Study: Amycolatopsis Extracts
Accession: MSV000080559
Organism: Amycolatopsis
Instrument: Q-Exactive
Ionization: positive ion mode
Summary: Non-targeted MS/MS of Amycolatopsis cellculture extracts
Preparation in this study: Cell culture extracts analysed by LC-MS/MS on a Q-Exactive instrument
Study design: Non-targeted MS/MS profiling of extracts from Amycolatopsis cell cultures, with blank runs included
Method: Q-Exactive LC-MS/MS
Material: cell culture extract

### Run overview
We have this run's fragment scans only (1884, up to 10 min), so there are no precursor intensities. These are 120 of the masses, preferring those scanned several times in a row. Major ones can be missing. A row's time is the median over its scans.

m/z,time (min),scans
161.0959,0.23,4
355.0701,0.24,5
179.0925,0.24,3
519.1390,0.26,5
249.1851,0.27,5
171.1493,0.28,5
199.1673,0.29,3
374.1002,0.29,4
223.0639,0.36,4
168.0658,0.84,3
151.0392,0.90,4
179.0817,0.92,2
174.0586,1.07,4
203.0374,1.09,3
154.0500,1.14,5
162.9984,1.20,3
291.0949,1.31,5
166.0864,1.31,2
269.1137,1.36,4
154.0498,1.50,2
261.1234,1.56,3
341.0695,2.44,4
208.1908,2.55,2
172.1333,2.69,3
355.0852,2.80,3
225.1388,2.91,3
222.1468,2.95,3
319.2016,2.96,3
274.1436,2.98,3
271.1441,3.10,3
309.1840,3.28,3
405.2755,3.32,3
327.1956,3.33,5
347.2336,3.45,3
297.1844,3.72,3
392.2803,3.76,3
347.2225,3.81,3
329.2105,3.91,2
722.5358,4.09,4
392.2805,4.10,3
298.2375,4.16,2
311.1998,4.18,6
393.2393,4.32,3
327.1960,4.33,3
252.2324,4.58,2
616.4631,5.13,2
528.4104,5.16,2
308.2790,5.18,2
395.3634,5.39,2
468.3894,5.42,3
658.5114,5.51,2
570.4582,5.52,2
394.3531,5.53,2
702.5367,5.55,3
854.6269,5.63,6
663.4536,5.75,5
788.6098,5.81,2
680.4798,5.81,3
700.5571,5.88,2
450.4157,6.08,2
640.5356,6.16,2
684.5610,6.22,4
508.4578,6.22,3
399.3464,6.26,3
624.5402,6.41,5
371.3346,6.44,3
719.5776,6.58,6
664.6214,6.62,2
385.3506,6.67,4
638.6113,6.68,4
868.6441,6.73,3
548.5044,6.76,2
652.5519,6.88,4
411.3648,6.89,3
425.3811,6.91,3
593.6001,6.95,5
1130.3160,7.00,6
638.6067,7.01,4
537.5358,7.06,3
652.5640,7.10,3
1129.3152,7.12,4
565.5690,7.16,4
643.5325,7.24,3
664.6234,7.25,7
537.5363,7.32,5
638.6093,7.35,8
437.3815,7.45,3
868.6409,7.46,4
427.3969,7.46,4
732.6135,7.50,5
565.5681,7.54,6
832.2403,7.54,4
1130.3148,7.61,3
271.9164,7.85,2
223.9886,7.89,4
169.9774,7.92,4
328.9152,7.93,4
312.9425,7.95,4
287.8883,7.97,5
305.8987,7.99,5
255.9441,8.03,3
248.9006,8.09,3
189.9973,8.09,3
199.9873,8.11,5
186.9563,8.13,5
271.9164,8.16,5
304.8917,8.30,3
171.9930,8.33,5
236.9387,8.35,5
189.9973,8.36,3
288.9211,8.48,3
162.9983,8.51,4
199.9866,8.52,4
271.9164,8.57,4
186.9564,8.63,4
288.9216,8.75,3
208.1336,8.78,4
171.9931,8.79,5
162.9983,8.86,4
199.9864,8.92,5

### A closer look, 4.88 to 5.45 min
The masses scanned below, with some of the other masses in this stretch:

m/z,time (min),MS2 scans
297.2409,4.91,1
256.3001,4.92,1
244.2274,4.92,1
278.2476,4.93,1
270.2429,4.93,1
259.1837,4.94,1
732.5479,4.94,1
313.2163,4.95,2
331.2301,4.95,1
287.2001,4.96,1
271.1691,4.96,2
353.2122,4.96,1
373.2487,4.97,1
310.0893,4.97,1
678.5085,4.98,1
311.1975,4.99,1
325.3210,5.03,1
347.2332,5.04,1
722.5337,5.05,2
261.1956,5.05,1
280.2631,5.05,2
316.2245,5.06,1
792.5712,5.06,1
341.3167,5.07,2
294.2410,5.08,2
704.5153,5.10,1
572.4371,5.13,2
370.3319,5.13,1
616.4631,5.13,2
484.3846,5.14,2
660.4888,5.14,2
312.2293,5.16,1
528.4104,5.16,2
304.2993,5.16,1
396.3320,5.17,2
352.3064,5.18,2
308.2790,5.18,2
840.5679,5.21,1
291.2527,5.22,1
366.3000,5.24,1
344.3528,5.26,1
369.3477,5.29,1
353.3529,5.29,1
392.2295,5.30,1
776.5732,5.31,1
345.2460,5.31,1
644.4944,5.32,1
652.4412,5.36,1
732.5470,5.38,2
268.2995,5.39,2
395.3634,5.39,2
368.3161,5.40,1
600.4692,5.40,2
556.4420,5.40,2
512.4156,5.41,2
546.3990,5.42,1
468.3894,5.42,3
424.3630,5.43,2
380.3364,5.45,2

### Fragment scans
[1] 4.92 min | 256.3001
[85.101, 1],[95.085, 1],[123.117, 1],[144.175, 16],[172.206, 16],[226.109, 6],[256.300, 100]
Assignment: Ion formula C17H38N+; adduct and structure open. Estimated probability 1.00. Likely class: Organonitrogen compounds.
Peak formulas, by exact mass:
85.101 C6H13+
144.175 C9H22N+
172.206 C11H26N+ loss of C6H12
256.300 C17H38N+ (precursor)

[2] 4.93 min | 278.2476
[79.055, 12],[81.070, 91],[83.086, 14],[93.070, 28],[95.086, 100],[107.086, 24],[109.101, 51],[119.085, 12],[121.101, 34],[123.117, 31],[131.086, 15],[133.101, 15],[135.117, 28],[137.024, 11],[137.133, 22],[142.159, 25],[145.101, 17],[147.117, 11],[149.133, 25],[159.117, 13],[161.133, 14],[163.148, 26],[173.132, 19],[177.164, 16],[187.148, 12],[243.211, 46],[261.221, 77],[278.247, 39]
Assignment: Probably FA 18:3 amide, C18H31NO, as [M+H]+. Estimated probability 0.78.
Peak formulas, by exact mass:
79.055 C6H7+
81.070 C6H9+
83.086 C6H11+
93.070 C7H9+
95.086 C7H11+
107.086 C8H11+
109.101 C8H13+
119.085 C9H11+
121.101 C9H13+
123.117 C9H15+
131.086 C10H11+
133.101 C10H13+
135.117 C10H15+
137.133 C10H17+
142.159 C9H20N+
145.101 C11H13+
147.117 C11H15+
149.133 C11H17+
161.133 C12H17+
163.148 C12H19+
177.164 C13H21+
243.211 C18H27+ loss of H2O + NH3
261.221 C18H29O+ loss of NH3
278.247 C18H32NO+ (precursor)

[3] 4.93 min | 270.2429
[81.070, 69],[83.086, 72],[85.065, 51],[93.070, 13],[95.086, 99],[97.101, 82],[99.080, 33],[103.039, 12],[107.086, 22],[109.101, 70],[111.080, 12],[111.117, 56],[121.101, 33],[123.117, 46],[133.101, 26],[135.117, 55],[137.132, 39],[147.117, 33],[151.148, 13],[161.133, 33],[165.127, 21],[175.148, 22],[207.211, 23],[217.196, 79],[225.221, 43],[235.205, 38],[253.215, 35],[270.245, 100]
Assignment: Ion formula C16H32NO2+; adduct and structure open. Estimated probability 0.99.
Peak formulas, by exact mass:
81.070 C6H9+
83.086 C6H11+
85.065 C5H9O+
93.070 C7H9+
95.086 C7H11+
97.101 C7H13+
99.080 C6H11O+
107.086 C8H11+
109.101 C8H13+
111.080 C7H11O+
111.117 C8H15+
121.101 C9H13+
123.117 C9H15+
133.101 C10H13+
135.117 C10H15+
137.132 C10H17+
147.117 C11H15+
151.148 C11H19+
175.148 C13H19+
207.211 C15H27+ loss of CH5NO2
217.196 C16H25+ loss of 2 H2O + NH3
225.221 C15H29O+ loss of CH3NO
235.205 C16H27O+ loss of H2O + NH3
253.215 C16H29O2+ loss of NH3
270.245 C16H32NO2+ (precursor)

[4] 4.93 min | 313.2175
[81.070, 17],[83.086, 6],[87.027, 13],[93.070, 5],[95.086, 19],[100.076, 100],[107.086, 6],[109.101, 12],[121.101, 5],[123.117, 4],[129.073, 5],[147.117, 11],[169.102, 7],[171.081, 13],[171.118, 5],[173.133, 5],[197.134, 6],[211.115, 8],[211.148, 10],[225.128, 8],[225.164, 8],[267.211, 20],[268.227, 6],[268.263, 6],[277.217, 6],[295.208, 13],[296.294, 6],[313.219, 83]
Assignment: Tentative composition C21H29O2+. Estimated probability 0.87.
Peak formulas, by exact mass:
81.070 C6H9+
83.086 C6H11+
93.070 C7H9+
95.086 C7H11+
107.086 C8H11+
109.101 C8H13+
121.101 C9H13+
123.117 C9H15+
147.117 C11H15+
169.102 C13H13+
171.081 C12H11O+
173.133 C13H17+
211.148 C16H19+
225.128 C16H17O+ loss of C5H12O
225.164 C17H21+ loss of C4H8O2
267.211 C20H27+ loss of CH2O2
295.208 C21H27O+ loss of H2O
313.219 C21H29O2+ (precursor)

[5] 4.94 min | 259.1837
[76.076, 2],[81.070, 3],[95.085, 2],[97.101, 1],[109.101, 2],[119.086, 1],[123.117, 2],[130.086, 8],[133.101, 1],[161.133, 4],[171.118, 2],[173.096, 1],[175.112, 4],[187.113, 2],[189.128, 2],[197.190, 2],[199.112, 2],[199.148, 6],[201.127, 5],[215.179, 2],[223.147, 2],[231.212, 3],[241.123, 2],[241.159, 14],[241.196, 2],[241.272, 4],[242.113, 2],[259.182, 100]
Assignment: Low-mass fragments fit 123.117 C9H15+, 109.101 C8H13+, 97.101 C7H13+, 95.085 C7H11+, 81.070 C6H9+, 76.076 C3H10NO+.

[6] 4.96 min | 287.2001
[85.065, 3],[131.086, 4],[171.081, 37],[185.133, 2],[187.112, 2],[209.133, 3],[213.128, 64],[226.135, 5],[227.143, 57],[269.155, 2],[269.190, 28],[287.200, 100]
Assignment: Ion formula C19H27O2+; adduct and structure open. Estimated probability 1.00.
Peak formulas, by exact mass:
85.065 C5H9O+
131.086 C10H11+
171.081 C12H11O+
209.133 C16H17+
213.128 C15H17O+ loss of C4H10O
227.143 C16H19O+ loss of C3H8O
269.190 C19H25O+ loss of H2O
287.200 C19H27O2+ (precursor)

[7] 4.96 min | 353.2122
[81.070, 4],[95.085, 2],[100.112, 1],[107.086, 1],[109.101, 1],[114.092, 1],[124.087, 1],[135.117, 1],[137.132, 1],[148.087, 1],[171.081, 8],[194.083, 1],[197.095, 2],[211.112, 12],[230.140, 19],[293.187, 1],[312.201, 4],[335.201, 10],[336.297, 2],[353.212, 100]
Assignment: Tentative composition C18H34NaO3S+. Another ion of the same compound would help confirm this.

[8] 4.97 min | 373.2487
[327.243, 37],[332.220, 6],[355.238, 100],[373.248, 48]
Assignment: C22H33N2O3+; most likely C22H32N2O3 as [M+H]+. No structure assigned. Estimated probability 0.91.
Peak formulas, by exact mass:
327.243 C21H31N2O+ loss of CH2O2
355.238 C22H31N2O2+ loss of H2O
373.248 C22H33N2O3+ (precursor)

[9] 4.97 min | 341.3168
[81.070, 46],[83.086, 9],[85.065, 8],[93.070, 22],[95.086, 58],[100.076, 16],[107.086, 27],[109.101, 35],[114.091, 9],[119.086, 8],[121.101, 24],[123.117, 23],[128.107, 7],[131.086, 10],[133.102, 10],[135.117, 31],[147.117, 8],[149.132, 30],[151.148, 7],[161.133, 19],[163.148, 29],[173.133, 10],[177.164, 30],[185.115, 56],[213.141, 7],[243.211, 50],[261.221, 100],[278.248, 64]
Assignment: C20H41N2O2+; most likely C20H40N2O2 as [M+H]+. No structure assigned. This scan alone may not settle the call. Estimated probability 0.73.
Peak formulas, by exact mass:
81.070 C6H9+
83.086 C6H11+
85.065 C5H9O+
93.070 C7H9+
95.086 C7H11+
100.076 C5H10NO+
107.086 C8H11+
109.101 C8H13+
114.091 C6H12NO+
119.086 C9H11+
121.101 C9H13+
123.117 C9H15+
128.107 C7H14NO+
131.086 C10H11+
133.102 C10H13+
135.117 C10H15+
147.117 C11H15+
149.132 C11H17+
151.148 C11H19+
161.133 C12H17+
163.148 C12H19+
173.133 C13H17+
177.164 C13H21+
278.248 C18H32NO+

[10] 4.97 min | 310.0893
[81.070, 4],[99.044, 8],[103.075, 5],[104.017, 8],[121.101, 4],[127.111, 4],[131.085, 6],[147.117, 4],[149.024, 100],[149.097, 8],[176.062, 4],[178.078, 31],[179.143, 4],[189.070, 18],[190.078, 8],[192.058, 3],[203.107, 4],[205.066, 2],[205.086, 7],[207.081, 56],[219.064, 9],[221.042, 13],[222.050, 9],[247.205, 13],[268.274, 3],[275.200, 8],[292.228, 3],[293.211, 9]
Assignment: Likely calcium adduct ion: CaC12H20N3O2S+. Estimated probability 0.55.

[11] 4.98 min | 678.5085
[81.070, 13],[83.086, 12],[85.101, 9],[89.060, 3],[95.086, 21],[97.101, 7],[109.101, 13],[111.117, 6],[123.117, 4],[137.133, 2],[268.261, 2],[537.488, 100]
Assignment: Fragments are those of a phosphatidylethanolamine. Mass fits PE 31:0, C36H72NO8P, as [M+H]+. Sum composition; the individual chains are not resolved.
Peak formulas, by exact mass:
81.070 C6H9+
83.086 C6H11+
85.101 C6H13+
95.086 C7H11+
97.101 C7H13+
109.101 C8H13+
111.117 C8H15+
123.117 C9H15+
537.488 C34H65O4+

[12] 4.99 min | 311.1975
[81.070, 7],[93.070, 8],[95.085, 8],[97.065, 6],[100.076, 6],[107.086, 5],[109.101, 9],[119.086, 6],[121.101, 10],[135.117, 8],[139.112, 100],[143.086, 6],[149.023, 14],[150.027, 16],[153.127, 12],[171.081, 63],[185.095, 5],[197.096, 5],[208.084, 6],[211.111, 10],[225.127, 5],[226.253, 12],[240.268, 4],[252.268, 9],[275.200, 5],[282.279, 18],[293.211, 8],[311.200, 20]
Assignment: Tentative composition C19H28NaO2+. Another ion of the same compound would help confirm this. Estimated probability 0.76.
Peak formulas, by exact mass:
81.070 C6H9+
93.070 C7H9+
95.085 C7H11+
97.065 C6H9O+
107.086 C8H11+
109.101 C8H13+
119.086 C9H11+
121.101 C9H13+
135.117 C10H15+
139.112 C9H15O+
143.086 C11H11+
153.127 C10H17O+
171.081 C12H11O+
185.095 C13H13O+
211.111 C13H16NaO+
311.200 C19H28NaO2+ (precursor)

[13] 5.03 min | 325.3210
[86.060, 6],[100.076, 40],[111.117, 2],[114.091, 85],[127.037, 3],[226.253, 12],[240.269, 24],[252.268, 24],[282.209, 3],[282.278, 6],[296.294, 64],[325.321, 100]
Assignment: Ion formula C20H41N2O+; adduct and structure open. Estimated probability 0.99.
Peak formulas, by exact mass:
86.060 C4H8NO+
100.076 C5H10NO+
114.091 C6H12NO+
226.253 C15H32N+ loss of C5H9NO
240.269 C16H34N+ loss of C4H7NO
252.268 C17H34N+ loss of C3H7NO
282.278 C18H36NO+ loss of C2H5N
296.294 C19H38NO+ loss of CH3N
325.321 C20H41N2O+ (precursor)

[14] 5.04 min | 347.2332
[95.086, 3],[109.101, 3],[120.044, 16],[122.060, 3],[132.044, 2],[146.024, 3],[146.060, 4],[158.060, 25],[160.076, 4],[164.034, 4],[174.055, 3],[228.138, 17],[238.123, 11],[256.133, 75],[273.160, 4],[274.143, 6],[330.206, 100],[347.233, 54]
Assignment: Tentative composition C20H31N2O3+. Estimated probability 0.87.
Peak formulas, by exact mass:
120.044 C7H6NO+
146.060 C9H8NO+
158.060 C10H8NO+
164.034 C8H6NO3+
228.138 C15H18NO+
274.143 C16H20NO3+ loss of C4H11N
330.206 C20H28NO3+ loss of NH3
347.233 C20H31N2O3+ (precursor)

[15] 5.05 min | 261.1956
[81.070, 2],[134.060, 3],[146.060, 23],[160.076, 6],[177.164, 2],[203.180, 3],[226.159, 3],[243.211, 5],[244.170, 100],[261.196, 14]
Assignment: Ion formula C16H25N2O+; adduct and structure open. Estimated probability 0.99.
Peak formulas, by exact mass:
146.060 C9H8NO+
160.076 C10H10NO+
244.170 C16H22NO+ loss of NH3
261.196 C16H25N2O+ (precursor)

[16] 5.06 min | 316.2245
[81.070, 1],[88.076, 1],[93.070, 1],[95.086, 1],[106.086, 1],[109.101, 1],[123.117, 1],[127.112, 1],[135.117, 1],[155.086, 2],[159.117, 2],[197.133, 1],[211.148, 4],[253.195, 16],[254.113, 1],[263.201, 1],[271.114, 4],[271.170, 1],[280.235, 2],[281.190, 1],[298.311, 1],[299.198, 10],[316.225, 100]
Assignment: Ion formula C18H31NNaO2+; adduct and structure open. Another ion of the same compound would help confirm this.

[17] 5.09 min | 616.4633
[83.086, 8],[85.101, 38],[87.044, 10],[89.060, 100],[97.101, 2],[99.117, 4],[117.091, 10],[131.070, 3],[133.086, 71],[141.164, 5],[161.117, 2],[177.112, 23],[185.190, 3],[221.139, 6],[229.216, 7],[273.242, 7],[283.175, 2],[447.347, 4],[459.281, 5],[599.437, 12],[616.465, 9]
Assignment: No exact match. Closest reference: Polidocanol, CCCCCCCCCCCCOCCOCCOCCOCCOCCOCCOCCOCCOCCO ([M+NH4]+ 600.4681), shifted by +15.9949 (+O). That gives C30H62O11 ([M+NH4]+). Suggests an extra oxygen (hydroxylated or oxidized form). The scaffold is a hypothesis.
Peak formulas, by exact mass:
83.086 C6H11+
85.101 C6H13+
87.044 C4H7O2+
89.060 C4H9O2+
97.101 C7H13+
99.117 C7H15+
117.091 C6H13O2+
131.070 C6H11O3+
133.086 C6H13O3+
161.117 C8H17O3+
177.112 C8H17O4+
185.190 C12H25O+
221.139 C10H21O5+
229.216 C14H29O2+
273.242 C16H33O3+
283.175 C12H27O7+
599.437 C30H63O11+ loss of NH3
616.465 C30H66NO11+ (precursor)

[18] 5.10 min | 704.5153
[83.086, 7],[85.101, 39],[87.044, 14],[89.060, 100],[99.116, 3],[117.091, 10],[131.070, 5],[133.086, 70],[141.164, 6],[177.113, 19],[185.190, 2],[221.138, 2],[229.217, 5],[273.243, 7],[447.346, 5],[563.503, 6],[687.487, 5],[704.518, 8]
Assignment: [M+NH4]+ of C34H70O13; a weak lead is CCCCCCCCCCOCCOCCOCCOCCOCCOCCOCCOCCOCCOCCOCCOCCO or something close to it. Estimated probability 0.54. Likely class: Organooxygen compounds.
Peak formulas, by exact mass:
83.086 C6H11+
85.101 C6H13+
87.044 C4H7O2+
89.060 C4H9O2+
117.091 C6H13O2+
131.070 C6H11O3+
133.086 C6H13O3+
141.164 C10H21+
177.113 C8H17O4+
229.217 C14H29O2+
273.243 C16H33O3+
687.487 C34H71O13+ loss of NH3
704.518 C34H74NO13+ (precursor)

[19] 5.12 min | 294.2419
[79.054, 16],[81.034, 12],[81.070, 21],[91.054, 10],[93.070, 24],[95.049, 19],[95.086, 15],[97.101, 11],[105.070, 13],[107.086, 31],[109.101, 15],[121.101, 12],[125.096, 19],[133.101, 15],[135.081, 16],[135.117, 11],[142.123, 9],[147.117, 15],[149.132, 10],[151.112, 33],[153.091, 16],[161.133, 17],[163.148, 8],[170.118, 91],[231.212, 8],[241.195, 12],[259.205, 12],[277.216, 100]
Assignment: Tentatively the lipid FA 18:3;O amide (C18H31NO2, [M+H]+). Estimated probability 0.83.
Peak formulas, by exact mass:
79.054 C6H7+
81.034 C5H5O+
81.070 C6H9+
91.054 C7H7+
93.070 C7H9+
95.049 C6H7O+
95.086 C7H11+
97.101 C7H13+
105.070 C8H9+
107.086 C8H11+
109.101 C8H13+
121.101 C9H13+
125.096 C8H13O+
133.101 C10H13+
135.081 C9H11O+
135.117 C10H15+
142.123 C8H16NO+
147.117 C11H15+
149.132 C11H17+
151.112 C10H15O+
153.091 C9H13O2+
161.133 C12H17+
163.148 C12H19+
170.118 C9H16NO2+
231.212 C17H27+ loss of CH5NO2
241.195 C18H25+ loss of 2 H2O + NH3
259.205 C18H27O+ loss of H2O + NH3
277.216 C18H29O2+ loss of NH3

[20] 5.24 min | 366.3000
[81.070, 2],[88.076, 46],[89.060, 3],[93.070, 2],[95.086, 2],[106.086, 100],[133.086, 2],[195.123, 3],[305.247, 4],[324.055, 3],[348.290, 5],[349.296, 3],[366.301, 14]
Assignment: Tentatively the lipid FA 18:3 amide of diethanolamine (C22H39NO3, [M+H]+). Estimated probability 0.65.
Peak formulas, by exact mass:
88.076 C4H10NO+
106.086 C4H12NO2+
305.247 C20H33O2+ loss of C2H7NO
348.290 C22H38NO2+ loss of H2O
366.301 C22H40NO3+ (precursor)

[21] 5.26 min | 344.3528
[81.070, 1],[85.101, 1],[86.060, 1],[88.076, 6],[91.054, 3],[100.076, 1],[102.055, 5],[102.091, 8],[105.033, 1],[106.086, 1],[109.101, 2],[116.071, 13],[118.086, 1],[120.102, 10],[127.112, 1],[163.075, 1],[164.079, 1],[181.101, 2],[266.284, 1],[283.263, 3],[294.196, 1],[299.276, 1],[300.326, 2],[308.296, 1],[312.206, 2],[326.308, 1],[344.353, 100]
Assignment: Ion formula C21H46NO2+; adduct and structure open. Estimated probability 0.95.
Peak formulas, by exact mass:
81.070 C6H9+
85.101 C6H13+
86.060 C4H8NO+
88.076 C4H10NO+
100.076 C5H10NO+
102.091 C5H12NO+
106.086 C4H12NO2+
109.101 C8H13+
118.086 C5H12NO2+
120.102 C5H14NO2+
127.112 C8H15O+
266.284 C18H36N+
300.326 C19H42NO+ loss of C2H4O
344.353 C21H46NO2+ (precursor)

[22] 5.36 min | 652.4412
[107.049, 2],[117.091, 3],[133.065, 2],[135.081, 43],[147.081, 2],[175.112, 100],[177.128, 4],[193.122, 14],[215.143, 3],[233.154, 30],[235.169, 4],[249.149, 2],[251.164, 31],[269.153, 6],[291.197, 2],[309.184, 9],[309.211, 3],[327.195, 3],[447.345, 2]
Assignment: Candidate ion formulas, none certain: C36H62NO9+, score 0.26.

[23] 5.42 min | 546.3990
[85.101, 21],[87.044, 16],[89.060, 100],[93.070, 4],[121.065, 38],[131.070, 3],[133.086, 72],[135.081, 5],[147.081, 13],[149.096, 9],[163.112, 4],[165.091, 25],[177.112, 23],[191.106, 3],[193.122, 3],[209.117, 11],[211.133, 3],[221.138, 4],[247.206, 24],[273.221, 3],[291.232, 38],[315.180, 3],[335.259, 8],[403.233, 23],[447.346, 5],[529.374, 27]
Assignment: [M+NH4]+ of C29H52O8; a weak lead is CCCCCCCCCc1ccc(OCCOCCOCCOCCOCCOCCOCCO)cc1 or something close to it. Estimated probability 0.52.
Ranked candidates for C29H52O8 [M+NH4]+:
0.22 CCCCCCCCCc1ccc(OCCOCCOCCOCCOCCOCCOCCO)cc1
0.18 CCCCCCC(C)(C)c1ccc(OCCOCCOCCOCCOCCOCCOCCO)cc1
0.60 something else
Peak formulas, by exact mass:
85.101 C6H13+
87.044 C4H7O2+
121.065 C8H9O+
135.081 C9H11O+
147.081 C10H11O+
149.096 C10H13O+
163.112 C11H15O+
165.091 C10H13O2+
209.117 C12H17O3+
247.206 C17H27O+
291.232 C19H31O2+
403.233 C20H35O8+
447.346 C28H47O4+
529.374 C29H53O8+ loss of NH3

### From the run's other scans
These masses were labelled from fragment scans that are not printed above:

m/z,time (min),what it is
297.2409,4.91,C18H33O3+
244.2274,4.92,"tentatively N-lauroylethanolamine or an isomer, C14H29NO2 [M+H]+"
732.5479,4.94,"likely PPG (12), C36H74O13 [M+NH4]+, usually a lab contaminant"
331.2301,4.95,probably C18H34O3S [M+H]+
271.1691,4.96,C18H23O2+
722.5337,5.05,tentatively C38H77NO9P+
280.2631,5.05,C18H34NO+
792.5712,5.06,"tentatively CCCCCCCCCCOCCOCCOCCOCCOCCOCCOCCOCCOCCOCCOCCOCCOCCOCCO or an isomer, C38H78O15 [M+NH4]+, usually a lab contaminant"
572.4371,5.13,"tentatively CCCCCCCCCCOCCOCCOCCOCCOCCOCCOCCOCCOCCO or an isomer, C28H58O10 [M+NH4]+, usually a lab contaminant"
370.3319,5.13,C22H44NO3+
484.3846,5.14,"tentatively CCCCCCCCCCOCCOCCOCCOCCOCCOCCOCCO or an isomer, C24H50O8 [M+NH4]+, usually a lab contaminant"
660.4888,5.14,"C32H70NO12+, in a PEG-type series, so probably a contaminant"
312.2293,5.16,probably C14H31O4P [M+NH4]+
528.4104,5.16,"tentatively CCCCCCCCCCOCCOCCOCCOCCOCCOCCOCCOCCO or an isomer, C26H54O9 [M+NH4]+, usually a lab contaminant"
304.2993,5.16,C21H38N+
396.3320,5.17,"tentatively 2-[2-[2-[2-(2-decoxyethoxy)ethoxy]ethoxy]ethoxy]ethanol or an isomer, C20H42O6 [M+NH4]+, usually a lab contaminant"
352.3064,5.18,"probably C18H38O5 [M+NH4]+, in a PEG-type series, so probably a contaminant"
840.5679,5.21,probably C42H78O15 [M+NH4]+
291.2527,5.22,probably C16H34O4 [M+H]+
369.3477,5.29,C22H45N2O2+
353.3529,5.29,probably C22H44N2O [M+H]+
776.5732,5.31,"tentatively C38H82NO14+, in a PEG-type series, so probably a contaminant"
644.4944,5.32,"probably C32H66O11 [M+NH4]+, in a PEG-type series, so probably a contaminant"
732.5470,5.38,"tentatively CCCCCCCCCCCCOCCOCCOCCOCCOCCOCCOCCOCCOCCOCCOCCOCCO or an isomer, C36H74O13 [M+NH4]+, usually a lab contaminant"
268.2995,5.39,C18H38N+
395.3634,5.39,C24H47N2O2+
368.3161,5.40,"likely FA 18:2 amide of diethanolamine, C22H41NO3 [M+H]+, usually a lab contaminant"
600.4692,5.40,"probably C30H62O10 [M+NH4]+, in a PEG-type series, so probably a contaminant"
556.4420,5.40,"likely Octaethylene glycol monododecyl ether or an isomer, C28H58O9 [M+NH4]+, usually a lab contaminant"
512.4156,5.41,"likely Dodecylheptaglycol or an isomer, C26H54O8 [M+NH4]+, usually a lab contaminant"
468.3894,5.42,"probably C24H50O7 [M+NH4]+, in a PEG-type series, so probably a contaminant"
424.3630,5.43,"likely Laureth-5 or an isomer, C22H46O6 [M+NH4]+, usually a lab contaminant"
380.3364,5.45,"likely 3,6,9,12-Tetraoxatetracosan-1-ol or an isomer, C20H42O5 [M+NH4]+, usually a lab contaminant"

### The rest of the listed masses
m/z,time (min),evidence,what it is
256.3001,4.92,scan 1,C17H38N+
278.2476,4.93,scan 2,"likely FA 18:3 amide, C18H31NO [M+H]+"
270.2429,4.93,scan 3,C16H32NO2+
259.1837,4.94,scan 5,unlabelled
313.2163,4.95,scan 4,tentatively C21H29O2+
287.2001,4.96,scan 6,C19H27O2+
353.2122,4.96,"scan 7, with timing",probably [M+Na]+ of the molecule that gives 331.2301 (C18H34O3S)
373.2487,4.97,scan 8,probably C22H32N2O3 [M+H]+
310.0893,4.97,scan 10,probably a calcium adduct ion
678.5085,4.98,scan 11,"PE 31:0, C36H72NO8P [M+H]+"
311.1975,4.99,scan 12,tentatively C19H28NaO2+
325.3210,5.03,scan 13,C20H41N2O+
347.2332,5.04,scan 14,tentatively C20H31N2O3+
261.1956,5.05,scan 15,C16H25N2O+
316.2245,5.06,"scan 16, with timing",probably [M+Na]+ of the molecule that gives 294.2410 (tentatively FA 18:3;O amide)
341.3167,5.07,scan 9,probably C20H40N2O2 [M+H]+
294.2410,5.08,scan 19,"tentatively FA 18:3;O amide, C18H31NO2 [M+H]+"
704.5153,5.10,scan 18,"tentatively CCCCCCCCCCOCCOCCOCCOCCOCCOCCOCCOCCOCCOCCOCCOCCO or an isomer, C34H70O13 [M+NH4]+, usually a lab contaminant"
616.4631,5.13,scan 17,"probably C30H62O11 [M+NH4]+, in a PEG-type series, so probably a contaminant"
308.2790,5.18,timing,probably [M+NH4]+ of the molecule that gives 291.2527 (C16H34O4)
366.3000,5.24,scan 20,"tentatively FA 18:3 amide of diethanolamine, C22H39NO3 [M+H]+"
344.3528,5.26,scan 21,C21H46NO2+
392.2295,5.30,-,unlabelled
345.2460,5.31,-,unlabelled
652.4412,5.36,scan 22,unlabelled
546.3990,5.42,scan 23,"tentatively CCCCCCCCCc1ccc(OCCOCCOCCOCCOCCOCCOCCO)cc1 or an isomer, C29H52O8 [M+NH4]+, usually a lab contaminant"

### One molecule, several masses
- At 4.95 min, 2 masses probably come from one molecule, C18H34O3S: 331.2301 [M+H]+ and 353.2122 [M+Na]+.
- At 5.08 min, 2 masses probably come from one molecule, tentatively FA 18:3;O amide (C18H31NO2): 294.2410 [M+H]+ and 316.2245 [M+Na]+.
- At 5.22 min, 2 masses probably come from one molecule, C16H34O4: 291.2527 [M+H]+ and 308.2790 [M+NH4]+.